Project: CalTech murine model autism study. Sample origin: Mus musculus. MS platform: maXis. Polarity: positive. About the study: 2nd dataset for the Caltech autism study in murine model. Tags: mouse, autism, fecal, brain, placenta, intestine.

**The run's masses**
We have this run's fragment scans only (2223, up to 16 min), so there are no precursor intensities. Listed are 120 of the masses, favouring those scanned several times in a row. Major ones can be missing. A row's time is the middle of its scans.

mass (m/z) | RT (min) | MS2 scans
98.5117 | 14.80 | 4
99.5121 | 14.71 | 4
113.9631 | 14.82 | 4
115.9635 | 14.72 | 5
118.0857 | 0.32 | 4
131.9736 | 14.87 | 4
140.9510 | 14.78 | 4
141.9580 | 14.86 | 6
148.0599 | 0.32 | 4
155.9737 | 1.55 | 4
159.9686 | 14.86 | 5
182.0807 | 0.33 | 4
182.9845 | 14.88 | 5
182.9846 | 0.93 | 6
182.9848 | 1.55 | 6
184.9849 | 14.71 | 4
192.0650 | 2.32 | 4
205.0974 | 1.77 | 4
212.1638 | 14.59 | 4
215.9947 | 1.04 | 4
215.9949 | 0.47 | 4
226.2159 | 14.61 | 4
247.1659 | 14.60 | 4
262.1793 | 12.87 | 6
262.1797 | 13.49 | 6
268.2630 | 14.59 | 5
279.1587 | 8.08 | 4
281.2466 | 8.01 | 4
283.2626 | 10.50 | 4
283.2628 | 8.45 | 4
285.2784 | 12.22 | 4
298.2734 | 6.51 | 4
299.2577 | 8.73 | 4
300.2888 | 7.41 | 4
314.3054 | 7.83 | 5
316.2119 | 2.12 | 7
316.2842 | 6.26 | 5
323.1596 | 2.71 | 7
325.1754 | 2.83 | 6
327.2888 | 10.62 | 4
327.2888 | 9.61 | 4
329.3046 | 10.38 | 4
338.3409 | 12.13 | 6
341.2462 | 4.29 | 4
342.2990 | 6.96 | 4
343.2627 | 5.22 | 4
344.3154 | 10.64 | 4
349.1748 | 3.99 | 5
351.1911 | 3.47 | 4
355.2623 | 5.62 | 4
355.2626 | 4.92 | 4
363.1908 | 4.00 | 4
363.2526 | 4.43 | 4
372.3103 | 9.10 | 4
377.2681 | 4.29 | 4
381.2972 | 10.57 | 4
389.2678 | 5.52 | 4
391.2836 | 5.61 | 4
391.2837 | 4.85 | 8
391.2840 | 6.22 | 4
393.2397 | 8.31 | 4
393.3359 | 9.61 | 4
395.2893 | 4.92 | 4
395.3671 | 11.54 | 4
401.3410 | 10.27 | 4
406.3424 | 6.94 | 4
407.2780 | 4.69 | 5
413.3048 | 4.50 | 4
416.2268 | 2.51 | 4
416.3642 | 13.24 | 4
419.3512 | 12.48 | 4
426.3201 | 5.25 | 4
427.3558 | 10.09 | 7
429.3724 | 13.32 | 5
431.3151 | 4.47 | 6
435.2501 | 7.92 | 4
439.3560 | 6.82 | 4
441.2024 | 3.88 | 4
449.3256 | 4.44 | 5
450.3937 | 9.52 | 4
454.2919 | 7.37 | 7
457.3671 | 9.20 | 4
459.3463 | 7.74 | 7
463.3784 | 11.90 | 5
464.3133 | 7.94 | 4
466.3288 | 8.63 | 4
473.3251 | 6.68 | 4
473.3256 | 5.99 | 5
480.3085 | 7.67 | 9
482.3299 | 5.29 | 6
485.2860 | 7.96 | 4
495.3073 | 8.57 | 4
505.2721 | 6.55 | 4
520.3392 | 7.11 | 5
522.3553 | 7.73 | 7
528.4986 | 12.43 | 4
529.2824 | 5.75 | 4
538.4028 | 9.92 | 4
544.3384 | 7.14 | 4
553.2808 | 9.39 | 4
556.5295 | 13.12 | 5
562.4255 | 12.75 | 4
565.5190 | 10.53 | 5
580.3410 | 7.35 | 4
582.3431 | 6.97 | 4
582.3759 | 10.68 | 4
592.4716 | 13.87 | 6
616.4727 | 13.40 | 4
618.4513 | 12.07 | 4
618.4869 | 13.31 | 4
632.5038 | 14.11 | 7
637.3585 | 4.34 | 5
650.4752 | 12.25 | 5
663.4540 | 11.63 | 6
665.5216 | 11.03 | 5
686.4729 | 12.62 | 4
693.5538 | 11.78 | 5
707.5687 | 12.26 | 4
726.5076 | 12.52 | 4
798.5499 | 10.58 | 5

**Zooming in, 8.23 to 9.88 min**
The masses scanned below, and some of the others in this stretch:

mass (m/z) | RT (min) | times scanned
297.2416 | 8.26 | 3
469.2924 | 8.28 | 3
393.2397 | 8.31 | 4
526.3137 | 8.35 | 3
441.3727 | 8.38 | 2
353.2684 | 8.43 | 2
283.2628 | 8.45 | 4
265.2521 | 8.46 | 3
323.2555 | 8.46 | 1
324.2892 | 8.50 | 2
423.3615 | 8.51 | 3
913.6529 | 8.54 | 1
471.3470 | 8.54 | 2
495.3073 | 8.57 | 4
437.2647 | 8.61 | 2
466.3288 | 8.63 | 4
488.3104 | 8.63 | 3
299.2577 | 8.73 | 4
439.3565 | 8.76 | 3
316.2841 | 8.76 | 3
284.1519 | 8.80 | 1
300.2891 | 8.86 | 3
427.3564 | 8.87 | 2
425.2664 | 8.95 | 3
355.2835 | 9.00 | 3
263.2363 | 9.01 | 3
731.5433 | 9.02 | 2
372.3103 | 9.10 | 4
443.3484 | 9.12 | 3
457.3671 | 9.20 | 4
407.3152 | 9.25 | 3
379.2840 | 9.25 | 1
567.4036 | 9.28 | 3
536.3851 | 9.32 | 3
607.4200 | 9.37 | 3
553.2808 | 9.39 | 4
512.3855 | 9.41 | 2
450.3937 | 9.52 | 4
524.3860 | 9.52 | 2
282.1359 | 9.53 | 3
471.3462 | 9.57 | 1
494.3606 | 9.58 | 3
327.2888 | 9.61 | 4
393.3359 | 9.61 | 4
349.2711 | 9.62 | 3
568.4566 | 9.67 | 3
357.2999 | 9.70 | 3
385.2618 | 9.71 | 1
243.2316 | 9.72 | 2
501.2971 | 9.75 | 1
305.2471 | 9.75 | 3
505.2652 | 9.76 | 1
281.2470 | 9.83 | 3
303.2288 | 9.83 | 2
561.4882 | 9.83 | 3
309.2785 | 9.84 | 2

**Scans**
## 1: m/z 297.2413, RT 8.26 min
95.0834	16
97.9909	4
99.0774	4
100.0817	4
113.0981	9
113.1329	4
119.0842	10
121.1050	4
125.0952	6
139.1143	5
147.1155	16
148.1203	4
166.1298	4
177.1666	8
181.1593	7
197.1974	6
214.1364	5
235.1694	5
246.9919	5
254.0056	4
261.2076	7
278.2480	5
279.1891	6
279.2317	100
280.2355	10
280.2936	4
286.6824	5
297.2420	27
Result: Composition C18H33O3+; not identified further.
Peak formulas, by exact mass: 113.1329: C8H17+; 119.0842: C9H11+; 125.0952: C8H13O+; 147.1155: C11H15+; 235.1694: C15H23O2+; 279.2317: C18H31O2+; 297.2420: C18H33O3+ precursor

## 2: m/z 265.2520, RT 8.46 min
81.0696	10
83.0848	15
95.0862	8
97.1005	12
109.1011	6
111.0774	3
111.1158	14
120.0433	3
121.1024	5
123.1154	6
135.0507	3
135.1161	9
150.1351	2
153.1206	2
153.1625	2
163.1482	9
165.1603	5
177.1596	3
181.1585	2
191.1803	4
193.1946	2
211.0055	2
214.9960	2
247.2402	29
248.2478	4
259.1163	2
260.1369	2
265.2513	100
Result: Composition C18H33O+; not identified further.
Peak formulas, by exact mass: 81.0696: C6H9+; 83.0848: C6H11+; 97.1005: C7H13+; 109.1011: C8H13+; 111.1158: C8H15+; 123.1154: C9H15+; 135.1161: C10H15+; 153.1625: C11H21+; 163.1482: C12H19+; 181.1585: C12H21O+; 193.1946: C14H25+; 247.2402: C18H31+; 265.2513: C18H33O+ precursor

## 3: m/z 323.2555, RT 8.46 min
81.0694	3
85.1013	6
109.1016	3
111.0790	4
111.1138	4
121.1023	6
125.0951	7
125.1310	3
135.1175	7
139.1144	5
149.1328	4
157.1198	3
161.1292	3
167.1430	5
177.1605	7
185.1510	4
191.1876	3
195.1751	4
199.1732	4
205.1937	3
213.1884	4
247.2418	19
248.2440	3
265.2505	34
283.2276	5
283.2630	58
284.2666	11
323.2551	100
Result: Ion formula probably C18H36NaO3+.
Peak formulas, by exact mass: 81.0694: C6H9+; 85.1013: C6H13+; 109.1016: C8H13+; 125.0951: C8H13O+; 125.1310: C9H17+; 149.1328: C11H17+; 167.1430: C11H19O+; 205.1937: C15H25+; 247.2418: C18H31+; 265.2505: C18H33O+; 283.2630: C18H35O2+; 323.2551: C18H36NaO3+ precursor

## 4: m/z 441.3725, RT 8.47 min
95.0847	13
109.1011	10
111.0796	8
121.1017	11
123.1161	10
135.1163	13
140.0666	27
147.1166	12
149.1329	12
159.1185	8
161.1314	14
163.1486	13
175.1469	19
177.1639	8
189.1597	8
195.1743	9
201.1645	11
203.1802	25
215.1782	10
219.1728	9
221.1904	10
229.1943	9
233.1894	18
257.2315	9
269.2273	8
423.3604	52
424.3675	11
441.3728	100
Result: Composition C30H49O2+; not identified further.
Peak formulas, by exact mass: 95.0847: C7H11+; 109.1011: C8H13+; 111.0796: C7H11O+; 121.1017: C9H13+; 123.1161: C9H15+; 135.1163: C10H15+; 147.1166: C11H15+; 161.1314: C12H17+; 175.1469: C13H19+; 177.1639: C13H21+; 195.1743: C13H23O+; 215.1782: C16H23+; 219.1728: C15H23O+; 229.1943: C17H25+; 233.1894: C16H25O+; 423.3604: C30H47O+; 424.3675: C30H48O+•; 441.3728: C30H49O2+ precursor

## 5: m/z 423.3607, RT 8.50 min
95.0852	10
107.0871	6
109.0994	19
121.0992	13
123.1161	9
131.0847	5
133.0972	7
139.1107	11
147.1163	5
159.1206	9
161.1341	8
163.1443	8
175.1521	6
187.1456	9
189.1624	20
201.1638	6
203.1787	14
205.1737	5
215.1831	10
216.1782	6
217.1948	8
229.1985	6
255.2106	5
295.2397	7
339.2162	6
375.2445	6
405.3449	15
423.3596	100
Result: Ion formula probably C30H47O+.

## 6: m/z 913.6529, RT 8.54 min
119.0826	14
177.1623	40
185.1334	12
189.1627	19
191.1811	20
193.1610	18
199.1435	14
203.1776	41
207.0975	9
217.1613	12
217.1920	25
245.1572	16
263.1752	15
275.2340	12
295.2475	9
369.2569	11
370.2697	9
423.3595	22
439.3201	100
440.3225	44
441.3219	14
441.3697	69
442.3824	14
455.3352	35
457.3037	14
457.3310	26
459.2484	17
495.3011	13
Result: Unknown.

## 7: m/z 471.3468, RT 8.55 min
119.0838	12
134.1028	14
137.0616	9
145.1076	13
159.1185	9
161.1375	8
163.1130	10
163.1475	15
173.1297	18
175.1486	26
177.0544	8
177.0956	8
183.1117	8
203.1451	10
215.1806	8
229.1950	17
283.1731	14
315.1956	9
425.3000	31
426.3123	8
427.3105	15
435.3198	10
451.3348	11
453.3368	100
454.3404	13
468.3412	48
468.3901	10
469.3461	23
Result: Composition C30H47O4+; not identified further. Some main peaks are unassigned, so the spectrum may be mixed.

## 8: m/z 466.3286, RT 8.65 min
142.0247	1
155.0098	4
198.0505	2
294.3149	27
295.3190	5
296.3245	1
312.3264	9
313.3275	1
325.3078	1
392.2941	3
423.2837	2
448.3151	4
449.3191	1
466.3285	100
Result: C23H49NO6P+; most likely C23H48NO6P as [M+H]+. No structure assigned. Likely class: Glycerophospholipids.
Structure candidates for C23H48NO6P [M+H]+, most likely first: CCCCCCCCC=CCCCCCCCCNCCOP(=O)(O)OCC(O)CO (in silico) 0.09; something else 0.91
Peak formulas, by exact mass: 155.0098: C3H8O5P+; 294.3149: C20H40N+; 312.3264: C20H42NO+; 423.2837: C21H44O6P+; 448.3151: C23H47NO5P+; 466.3285: C23H49NO6P+ precursor

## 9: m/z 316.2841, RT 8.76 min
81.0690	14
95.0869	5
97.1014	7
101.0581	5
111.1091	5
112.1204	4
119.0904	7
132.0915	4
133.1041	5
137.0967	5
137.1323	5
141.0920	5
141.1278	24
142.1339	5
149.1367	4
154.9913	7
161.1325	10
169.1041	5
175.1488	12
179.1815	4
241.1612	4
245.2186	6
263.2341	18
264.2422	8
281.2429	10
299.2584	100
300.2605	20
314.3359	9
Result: C18H38NO3+; most likely C18H34O3 as [M+NH4]+. No structure assigned. Likely class: Fatty Acyls.
Peak formulas, by exact mass: 81.0690: C6H9+; 97.1014: C7H13+; 137.1323: C10H17+; 141.1278: C9H17O+; 161.1325: C12H17+; 299.2584: C18H35O3+

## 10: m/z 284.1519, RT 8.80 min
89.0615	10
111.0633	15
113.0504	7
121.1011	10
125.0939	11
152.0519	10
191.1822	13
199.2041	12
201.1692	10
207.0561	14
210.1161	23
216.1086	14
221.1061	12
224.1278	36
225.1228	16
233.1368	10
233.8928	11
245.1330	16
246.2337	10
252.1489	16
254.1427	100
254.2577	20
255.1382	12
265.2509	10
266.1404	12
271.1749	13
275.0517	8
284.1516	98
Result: Precursor loses H2O to 266.1404. Low-mass fragments fit 121.1011 C9H13+.

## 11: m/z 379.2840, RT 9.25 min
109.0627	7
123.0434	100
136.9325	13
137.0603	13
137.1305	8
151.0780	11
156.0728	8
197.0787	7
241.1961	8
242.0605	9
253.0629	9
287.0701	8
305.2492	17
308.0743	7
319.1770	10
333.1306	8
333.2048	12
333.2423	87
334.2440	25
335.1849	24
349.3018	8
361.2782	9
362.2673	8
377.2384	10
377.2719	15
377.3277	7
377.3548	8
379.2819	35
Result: Composition C23H39O4+; not identified further.
Peak formulas, by exact mass: 123.0434: C7H7O2+; 333.2423: C21H33O3+; 379.2819: C23H39O4+ precursor

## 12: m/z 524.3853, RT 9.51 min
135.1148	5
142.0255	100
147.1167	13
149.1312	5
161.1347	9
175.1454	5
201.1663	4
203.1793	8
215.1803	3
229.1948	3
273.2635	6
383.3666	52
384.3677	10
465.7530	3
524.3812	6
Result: C30H55NO4P+; most likely C30H54NO4P as [M+H]+. No structure assigned.
Structure candidates for C30H54NO4P [M+H]+, most likely first: CC(C)C(C)CCC(C)C1CCC2C3CC=C4CC(OP(=O)(O)OCCN)CCC4(C)C3CCC12C (in silico) 0.09; CC(C)CCCCC(C)C1CCC2C3CC=C4CC(OP(=O)(O)OCCN)CCC4(C)C3CCC12C (in silico) 0.04; something else 0.87
Peak formulas, by exact mass: 142.0255: C2H9NO4P+; 147.1167: C11H15+; 149.1312: C11H17+; 203.1793: C15H23+; 383.3666: C28H47+; 524.3812: C30H55NO4P+ precursor

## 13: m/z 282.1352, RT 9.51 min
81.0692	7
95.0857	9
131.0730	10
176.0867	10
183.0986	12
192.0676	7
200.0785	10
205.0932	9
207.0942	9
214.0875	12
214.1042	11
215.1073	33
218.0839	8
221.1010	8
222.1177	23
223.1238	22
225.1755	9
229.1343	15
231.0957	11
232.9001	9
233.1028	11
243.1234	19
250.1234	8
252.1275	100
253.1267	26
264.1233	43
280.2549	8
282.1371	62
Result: Precursor loses H2O to 264.1233. Low-mass fragments fit 95.0857 C7H11+, 81.0692 C6H9+.

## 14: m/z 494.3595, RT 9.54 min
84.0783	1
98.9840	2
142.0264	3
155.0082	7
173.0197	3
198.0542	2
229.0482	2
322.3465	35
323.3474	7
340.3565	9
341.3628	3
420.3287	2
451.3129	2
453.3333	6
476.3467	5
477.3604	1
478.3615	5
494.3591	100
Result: Tentative: LPE O-20:1 (C25H52NO6P, [M+H]+).
Peak formulas, by exact mass: 322.3465: C22H44N+; 340.3565: C22H46NO+; 476.3467: C25H51NO5P+; 494.3591: C25H53NO6P+ precursor

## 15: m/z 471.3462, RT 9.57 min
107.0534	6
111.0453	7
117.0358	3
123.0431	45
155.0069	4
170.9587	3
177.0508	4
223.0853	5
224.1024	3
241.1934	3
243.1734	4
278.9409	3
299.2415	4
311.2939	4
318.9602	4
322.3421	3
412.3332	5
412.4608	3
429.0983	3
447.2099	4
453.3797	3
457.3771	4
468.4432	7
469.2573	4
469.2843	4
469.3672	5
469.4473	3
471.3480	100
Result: Composition C30H47O4+; not identified further.
Peak formulas, by exact mass: 123.0431: C7H7O2+; 241.1934: C18H25+; 243.1734: C17H23O+; 311.2939: C20H39O2+; 412.3332: C28H44O2+•; 471.3480: C30H47O4+ precursor

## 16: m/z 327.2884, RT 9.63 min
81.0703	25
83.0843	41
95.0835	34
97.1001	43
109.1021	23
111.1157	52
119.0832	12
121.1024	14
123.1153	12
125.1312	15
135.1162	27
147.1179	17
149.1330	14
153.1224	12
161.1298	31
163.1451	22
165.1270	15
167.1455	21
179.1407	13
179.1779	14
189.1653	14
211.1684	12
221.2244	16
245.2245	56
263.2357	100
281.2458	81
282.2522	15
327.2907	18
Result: Composition C20H39O3+; not identified further. Likely class: Fatty Acyls.
Peak formulas, by exact mass: 81.0703: C6H9+; 83.0843: C6H11+; 97.1001: C7H13+; 111.1157: C8H15+; 125.1312: C9H17+; 135.1162: C10H15+; 165.1270: C11H17O+; 179.1779: C13H23+; 211.1684: C13H23O2+; 245.2245: C18H29+; 263.2357: C18H31O+; 281.2458: C18H33O2+; 327.2907: C20H39O3+ precursor

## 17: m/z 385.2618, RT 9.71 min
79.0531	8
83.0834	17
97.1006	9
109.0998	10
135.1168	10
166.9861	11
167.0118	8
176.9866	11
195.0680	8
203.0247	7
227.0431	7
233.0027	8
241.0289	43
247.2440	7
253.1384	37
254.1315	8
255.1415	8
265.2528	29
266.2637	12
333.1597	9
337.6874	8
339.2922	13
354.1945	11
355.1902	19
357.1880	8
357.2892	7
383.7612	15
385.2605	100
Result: Low-mass fragments fit 135.1168 C10H15+, 97.1006 C7H13+.

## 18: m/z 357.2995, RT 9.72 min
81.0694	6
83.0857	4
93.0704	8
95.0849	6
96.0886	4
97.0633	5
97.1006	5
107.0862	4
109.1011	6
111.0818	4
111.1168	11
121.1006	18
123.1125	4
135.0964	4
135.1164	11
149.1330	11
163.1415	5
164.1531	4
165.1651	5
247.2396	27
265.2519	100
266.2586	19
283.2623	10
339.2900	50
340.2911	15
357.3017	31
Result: Composition C21H41O4+; not identified further.
Peak formulas, by exact mass: 81.0694: C6H9+; 83.0857: C6H11+; 93.0704: C7H9+; 95.0849: C7H11+; 97.1006: C7H13+; 109.1011: C8H13+; 111.1168: C8H15+; 121.1006: C9H13+; 135.1164: C10H15+; 265.2519: C18H33O+; 283.2623: C18H35O2+; 357.3017: C21H41O4+ precursor

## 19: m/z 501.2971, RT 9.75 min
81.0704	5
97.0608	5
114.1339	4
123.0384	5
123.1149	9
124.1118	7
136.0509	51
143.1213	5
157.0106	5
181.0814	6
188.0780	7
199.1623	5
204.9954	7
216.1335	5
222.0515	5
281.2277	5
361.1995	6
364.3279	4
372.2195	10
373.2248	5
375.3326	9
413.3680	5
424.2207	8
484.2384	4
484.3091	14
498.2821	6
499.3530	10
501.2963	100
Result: Low-mass fragments fit 124.1118 C8H14N+, 81.0704 C6H9+.

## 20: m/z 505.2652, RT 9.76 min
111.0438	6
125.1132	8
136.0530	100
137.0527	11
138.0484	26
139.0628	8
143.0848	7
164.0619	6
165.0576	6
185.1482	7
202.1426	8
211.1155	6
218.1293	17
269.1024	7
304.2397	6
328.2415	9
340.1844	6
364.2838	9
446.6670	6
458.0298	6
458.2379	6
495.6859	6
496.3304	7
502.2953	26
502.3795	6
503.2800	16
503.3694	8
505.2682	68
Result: Low-mass fragments fit 143.0848 C11H11+, 111.0438 C6H7O2+.

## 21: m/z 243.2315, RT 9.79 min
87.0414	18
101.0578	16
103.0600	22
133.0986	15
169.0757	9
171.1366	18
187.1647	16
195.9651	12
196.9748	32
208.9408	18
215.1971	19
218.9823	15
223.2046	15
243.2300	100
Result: Ion formula probably C15H31O2+.

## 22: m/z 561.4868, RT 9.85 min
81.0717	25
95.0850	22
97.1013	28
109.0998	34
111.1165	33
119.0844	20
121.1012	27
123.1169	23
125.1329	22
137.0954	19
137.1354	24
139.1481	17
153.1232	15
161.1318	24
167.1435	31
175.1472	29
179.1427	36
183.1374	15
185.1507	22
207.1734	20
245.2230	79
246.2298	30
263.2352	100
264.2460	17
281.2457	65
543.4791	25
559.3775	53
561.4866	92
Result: Composition C36H65O4+; not identified further.
Peak formulas, by exact mass: 95.0850: C7H11+; 97.1013: C7H13+; 111.1165: C8H15+; 119.0844: C9H11+; 121.1012: C9H13+; 123.1169: C9H15+; 125.1329: C9H17+; 137.0954: C9H13O+; 139.1481: C10H19+; 161.1318: C12H17+; 175.1472: C13H19+; 179.1427: C12H19O+; 183.1374: C11H19O2+; 207.1734: C14H23O+; 263.2352: C18H31O+; 281.2457: C18H33O2+; 561.4866: C36H65O4+ precursor

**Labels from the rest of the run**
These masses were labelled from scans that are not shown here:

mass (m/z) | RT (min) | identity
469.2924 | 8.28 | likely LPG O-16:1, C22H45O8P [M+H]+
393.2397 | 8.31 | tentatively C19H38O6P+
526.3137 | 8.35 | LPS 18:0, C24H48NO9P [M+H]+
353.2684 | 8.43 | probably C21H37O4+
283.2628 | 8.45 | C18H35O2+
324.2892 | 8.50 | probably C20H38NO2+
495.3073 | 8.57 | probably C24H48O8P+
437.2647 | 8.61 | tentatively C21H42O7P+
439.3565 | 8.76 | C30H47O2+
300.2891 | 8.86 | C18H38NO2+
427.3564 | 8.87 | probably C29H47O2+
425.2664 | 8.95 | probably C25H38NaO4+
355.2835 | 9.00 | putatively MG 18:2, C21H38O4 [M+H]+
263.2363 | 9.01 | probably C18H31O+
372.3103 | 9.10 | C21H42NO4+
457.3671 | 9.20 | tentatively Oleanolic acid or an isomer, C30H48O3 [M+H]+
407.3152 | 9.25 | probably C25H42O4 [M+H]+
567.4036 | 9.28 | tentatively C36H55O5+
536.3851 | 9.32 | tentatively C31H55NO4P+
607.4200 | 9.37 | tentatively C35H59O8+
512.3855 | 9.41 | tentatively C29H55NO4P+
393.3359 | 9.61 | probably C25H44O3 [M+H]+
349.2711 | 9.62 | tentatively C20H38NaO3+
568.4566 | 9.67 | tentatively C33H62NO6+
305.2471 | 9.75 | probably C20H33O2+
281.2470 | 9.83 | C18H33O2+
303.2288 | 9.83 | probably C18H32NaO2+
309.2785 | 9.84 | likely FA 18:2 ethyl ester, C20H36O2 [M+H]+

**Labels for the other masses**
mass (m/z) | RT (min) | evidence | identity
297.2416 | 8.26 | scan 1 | C18H33O3+
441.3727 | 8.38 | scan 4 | C30H49O2+
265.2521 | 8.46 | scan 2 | C18H33O+
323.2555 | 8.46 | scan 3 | tentatively C18H36NaO3+
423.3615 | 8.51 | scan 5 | tentatively C30H47O+
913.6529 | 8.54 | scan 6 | no label
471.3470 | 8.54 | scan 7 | probably C30H47O4+ (the spectrum may be mixed)
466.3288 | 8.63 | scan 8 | probably C23H48NO6P [M+H]+
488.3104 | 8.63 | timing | probably [M+Na]+ of the molecule that gives 466.3288 (C23H48NO6P)
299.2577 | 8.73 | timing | probably [M+H]+ of the molecule that gives 316.2841 (C18H34O3)
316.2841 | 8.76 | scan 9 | probably C18H34O3 [M+NH4]+
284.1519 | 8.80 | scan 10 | no label
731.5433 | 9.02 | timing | probably [2M+Na]+ of the molecule that gives 355.2835 (putatively MG 18:2)
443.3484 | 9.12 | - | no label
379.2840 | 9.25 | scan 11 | C23H39O4+
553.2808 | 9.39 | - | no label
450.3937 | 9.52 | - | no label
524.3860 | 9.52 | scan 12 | probably C30H54NO4P [M+H]+
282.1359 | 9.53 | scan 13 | no label
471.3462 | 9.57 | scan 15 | C30H47O4+
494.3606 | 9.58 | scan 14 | tentatively LPE O-20:1 or an isomer, C25H52NO6P [M+H]+
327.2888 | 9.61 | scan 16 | C20H39O3+
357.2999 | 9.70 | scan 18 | C21H41O4+
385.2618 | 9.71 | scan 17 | no label
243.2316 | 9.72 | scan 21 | tentatively C15H31O2+
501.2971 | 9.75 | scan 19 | no label
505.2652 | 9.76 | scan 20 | no label
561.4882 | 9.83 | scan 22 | C36H65O4+

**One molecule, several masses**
- At 8.63 min, 2 masses probably come from one molecule, C23H48NO6P: 466.3288 [M+H]+ and 488.3104 [M+Na]+.
- At 8.76 min, 2 masses probably come from one molecule, C18H34O3: 316.2841 [M+NH4]+ and 299.2577 [M+H]+.
- At 9.00 min, 2 masses probably come from one molecule, putatively MG 18:2 (C21H38O4): 355.2835 [M+H]+ and 731.5433 [2M+Na]+.